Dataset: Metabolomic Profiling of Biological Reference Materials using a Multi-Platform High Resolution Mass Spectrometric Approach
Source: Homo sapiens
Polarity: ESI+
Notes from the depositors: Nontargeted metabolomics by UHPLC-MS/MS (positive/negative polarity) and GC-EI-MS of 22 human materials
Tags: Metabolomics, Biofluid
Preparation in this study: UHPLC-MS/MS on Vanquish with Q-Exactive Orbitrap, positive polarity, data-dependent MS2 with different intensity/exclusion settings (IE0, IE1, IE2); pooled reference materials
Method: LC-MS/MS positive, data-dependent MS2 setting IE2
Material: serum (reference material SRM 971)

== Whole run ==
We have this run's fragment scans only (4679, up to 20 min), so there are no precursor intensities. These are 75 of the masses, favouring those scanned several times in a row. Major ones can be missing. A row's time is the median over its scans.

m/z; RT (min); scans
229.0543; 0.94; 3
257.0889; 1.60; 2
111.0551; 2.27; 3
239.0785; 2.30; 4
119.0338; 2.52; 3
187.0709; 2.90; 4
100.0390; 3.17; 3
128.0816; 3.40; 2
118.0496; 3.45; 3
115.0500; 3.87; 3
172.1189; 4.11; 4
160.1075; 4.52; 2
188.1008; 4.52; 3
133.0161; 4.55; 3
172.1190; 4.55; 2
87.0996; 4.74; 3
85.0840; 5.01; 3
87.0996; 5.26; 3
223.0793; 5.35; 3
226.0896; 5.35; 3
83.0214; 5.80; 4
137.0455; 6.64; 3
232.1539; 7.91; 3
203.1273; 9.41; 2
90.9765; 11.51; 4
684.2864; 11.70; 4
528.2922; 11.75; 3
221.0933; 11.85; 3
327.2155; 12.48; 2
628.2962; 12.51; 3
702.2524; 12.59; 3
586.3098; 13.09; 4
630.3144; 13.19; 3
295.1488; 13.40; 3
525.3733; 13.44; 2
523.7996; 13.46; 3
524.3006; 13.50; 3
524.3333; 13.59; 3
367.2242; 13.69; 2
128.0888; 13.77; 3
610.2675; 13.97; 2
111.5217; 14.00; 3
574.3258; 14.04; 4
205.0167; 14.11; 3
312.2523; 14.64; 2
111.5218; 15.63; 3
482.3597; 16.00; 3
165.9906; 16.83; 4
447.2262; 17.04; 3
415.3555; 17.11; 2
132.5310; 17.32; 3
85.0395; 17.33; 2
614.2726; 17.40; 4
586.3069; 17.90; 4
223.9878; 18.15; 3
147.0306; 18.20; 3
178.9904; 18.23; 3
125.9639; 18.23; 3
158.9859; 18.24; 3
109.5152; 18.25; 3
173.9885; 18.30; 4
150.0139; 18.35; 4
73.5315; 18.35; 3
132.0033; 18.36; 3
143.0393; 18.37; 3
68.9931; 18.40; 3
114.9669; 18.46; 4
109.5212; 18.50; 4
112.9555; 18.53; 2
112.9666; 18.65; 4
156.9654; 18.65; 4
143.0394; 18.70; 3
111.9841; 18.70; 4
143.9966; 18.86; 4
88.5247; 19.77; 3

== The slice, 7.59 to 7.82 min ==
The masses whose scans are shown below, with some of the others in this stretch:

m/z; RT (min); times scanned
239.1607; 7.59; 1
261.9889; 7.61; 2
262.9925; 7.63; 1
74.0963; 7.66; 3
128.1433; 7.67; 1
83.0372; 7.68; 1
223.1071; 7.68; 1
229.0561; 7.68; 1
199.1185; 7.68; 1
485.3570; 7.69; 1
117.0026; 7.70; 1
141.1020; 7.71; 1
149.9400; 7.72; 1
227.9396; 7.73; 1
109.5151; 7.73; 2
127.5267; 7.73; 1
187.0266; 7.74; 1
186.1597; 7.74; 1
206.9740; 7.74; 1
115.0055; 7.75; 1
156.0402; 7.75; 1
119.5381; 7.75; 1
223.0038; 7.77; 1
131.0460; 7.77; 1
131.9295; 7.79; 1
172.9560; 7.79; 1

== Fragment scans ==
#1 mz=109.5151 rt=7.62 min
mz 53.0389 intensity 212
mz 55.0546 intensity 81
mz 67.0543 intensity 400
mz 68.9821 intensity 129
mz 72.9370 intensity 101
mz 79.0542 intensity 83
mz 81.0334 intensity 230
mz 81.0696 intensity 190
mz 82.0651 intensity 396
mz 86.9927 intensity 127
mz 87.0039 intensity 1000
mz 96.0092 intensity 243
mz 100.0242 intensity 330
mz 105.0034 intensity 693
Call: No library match. Formula: undetermined.

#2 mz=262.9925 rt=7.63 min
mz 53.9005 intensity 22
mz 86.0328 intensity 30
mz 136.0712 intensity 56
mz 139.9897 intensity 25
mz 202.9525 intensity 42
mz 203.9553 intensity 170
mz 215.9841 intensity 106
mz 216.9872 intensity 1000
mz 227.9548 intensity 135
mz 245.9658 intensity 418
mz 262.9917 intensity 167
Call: Likely inorganic or metal-containing ion. Estimated probability 0.80.

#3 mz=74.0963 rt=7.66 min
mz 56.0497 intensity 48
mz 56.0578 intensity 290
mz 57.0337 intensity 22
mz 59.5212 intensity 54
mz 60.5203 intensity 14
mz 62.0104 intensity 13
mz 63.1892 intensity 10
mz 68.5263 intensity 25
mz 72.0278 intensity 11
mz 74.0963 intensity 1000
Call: Ion formula C4H12N+; adduct and structure open.

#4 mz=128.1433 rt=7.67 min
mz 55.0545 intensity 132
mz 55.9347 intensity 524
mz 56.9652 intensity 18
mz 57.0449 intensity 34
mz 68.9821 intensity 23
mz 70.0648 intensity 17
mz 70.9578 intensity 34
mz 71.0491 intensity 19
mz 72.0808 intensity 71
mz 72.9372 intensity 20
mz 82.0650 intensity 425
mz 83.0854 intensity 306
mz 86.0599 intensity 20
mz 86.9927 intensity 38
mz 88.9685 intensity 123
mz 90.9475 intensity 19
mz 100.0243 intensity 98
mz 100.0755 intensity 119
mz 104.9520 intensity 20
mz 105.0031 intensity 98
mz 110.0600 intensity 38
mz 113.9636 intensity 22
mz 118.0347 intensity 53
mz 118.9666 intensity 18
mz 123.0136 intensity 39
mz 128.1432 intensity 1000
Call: Ion C8H18N+, likely [M+H]+ of C8H17N; structure open.

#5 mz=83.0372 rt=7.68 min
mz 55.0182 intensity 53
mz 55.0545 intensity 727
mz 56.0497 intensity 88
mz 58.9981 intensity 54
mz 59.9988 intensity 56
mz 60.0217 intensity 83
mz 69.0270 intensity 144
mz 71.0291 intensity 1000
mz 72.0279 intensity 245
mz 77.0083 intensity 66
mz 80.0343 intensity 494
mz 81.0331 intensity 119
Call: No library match. Formula: undetermined. Fragments with one fitting formula: 55.0182 C3H3O+.

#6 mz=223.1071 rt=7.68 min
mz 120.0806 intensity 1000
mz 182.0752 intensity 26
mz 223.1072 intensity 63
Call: Tentatively Glycyl-phenylalanine, NCC(=O)NC(Cc1ccccc1)C(=O)O or a related isomer (C11H14N2O3, [M+H]+). Estimated probability 0.61.

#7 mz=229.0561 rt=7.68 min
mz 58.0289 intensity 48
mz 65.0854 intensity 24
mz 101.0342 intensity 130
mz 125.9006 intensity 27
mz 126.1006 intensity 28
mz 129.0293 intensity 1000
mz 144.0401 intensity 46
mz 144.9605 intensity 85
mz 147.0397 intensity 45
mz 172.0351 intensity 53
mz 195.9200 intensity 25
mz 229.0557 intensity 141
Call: Ion C7H9N4O5+, likely [M+H]+ of C7H8N4O5; structure open. Estimated probability 0.84.

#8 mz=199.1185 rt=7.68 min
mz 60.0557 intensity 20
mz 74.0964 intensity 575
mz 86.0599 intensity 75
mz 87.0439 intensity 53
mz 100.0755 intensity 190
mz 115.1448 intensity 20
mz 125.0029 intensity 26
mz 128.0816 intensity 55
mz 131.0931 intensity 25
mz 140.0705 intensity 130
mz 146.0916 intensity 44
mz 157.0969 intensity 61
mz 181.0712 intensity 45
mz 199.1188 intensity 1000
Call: Ion C8H15N4O2+, likely [M+H]+ of C8H14N4O2; structure open. Estimated probability 0.71.

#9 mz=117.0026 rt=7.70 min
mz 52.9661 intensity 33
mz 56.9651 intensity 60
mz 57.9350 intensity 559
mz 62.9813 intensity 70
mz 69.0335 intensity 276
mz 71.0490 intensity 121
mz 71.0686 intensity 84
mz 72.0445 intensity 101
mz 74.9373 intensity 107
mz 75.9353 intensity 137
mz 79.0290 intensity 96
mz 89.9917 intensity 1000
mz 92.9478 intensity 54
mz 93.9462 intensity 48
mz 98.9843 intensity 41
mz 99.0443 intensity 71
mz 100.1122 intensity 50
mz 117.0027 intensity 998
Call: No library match. Formula: undetermined. Losses from the precursor: HCN to 89.9917.

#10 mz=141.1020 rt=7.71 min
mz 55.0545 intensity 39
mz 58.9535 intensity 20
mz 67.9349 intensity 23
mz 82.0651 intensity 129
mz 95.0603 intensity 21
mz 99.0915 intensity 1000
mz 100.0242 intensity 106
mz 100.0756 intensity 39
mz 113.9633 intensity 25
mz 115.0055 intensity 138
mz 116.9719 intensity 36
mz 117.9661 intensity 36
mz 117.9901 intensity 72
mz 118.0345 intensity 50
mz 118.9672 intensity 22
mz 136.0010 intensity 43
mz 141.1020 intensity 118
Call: Tentatively N-(4-cyanobutyl)acetamide, CC(=O)NCCCCC#N (C7H12N2O, [M+H]+). Estimated probability 0.68.
Candidates for C7H12N2O [M+H]+, with the chance of each: N-(4-cyanobutyl)acetamide, CC(=O)NCCCCC#N: 0.68 | something else: 0.32

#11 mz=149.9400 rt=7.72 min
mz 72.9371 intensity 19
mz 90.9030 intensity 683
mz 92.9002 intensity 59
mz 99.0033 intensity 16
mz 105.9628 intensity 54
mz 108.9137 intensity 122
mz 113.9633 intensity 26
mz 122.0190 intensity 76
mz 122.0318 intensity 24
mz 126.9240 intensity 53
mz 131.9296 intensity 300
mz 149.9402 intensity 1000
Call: Likely inorganic or metal-containing ion. Estimated probability 0.80.

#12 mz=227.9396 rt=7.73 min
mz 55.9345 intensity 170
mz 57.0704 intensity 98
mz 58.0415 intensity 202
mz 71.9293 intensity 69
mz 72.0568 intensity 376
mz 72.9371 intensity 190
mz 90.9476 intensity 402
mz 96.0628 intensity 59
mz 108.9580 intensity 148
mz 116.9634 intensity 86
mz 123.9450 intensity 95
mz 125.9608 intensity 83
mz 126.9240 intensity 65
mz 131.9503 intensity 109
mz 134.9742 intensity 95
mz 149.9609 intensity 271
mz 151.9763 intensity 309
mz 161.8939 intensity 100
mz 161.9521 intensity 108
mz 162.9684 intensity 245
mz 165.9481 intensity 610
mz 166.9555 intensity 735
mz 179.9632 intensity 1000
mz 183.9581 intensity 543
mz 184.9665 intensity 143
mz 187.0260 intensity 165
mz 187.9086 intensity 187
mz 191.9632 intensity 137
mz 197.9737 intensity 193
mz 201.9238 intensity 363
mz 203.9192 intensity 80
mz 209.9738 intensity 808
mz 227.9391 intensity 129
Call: Likely inorganic or metal-containing ion. Estimated probability 0.80.

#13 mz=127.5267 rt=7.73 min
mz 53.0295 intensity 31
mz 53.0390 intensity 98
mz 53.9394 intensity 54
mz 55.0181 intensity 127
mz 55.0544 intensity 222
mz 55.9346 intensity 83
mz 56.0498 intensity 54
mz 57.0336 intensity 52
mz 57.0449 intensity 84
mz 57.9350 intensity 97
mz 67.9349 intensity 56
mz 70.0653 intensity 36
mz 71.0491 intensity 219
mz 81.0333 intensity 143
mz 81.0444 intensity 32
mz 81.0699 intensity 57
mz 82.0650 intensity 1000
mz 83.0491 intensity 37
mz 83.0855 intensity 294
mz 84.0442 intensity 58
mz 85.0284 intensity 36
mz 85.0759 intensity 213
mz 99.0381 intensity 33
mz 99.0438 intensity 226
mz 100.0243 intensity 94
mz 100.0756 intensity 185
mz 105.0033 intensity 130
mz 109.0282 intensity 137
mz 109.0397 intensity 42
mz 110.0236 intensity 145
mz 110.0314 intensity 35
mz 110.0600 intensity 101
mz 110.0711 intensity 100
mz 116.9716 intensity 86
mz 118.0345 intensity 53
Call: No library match. Formula: undetermined.

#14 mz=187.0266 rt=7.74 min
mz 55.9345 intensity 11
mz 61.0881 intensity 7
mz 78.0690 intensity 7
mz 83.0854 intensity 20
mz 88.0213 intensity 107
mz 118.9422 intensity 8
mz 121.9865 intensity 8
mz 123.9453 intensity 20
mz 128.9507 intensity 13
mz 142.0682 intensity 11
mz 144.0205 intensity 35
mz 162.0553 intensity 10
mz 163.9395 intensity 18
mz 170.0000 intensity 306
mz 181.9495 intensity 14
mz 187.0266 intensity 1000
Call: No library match. Formula: undetermined. Losses from the precursor: NH3 to 170.0000, HNCO to 144.0205.

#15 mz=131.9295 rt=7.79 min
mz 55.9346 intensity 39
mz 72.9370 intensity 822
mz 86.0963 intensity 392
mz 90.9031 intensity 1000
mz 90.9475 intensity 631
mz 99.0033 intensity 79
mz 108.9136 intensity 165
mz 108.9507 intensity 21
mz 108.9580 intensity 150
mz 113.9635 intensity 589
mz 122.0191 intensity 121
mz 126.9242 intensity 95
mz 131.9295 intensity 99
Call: Likely inorganic or metal-containing ion. Estimated probability 0.80.

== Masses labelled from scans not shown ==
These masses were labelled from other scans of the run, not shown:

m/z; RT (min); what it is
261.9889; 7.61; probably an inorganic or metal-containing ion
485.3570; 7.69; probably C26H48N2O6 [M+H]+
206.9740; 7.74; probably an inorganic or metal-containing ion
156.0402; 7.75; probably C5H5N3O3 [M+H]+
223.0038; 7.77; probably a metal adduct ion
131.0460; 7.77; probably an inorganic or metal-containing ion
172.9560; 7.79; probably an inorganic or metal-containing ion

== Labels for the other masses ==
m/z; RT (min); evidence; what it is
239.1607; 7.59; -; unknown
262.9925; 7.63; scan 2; probably an inorganic or metal-containing ion
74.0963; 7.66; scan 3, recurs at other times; probably C4H12N+ (perhaps background, or a peak's tail)
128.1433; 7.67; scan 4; probably C8H17N [M+H]+
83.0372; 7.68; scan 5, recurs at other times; unknown (perhaps background, or a peak's tail)
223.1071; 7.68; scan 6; tentatively Glycyl-phenylalanine or an isomer, C11H14N2O3 [M+H]+
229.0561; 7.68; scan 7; probably C7H8N4O5 [M+H]+
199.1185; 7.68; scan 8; probably C8H14N4O2 [M+H]+
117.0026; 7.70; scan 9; unknown
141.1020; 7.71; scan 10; tentatively N-(4-cyanobutyl)acetamide, C7H12N2O [M+H]+
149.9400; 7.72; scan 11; probably an inorganic or metal-containing ion
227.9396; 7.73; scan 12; probably an inorganic or metal-containing ion
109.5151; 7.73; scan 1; unknown
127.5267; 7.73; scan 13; unknown
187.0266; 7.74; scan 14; unknown
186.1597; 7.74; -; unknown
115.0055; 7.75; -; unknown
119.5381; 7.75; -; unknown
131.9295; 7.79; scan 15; probably an inorganic or metal-containing ion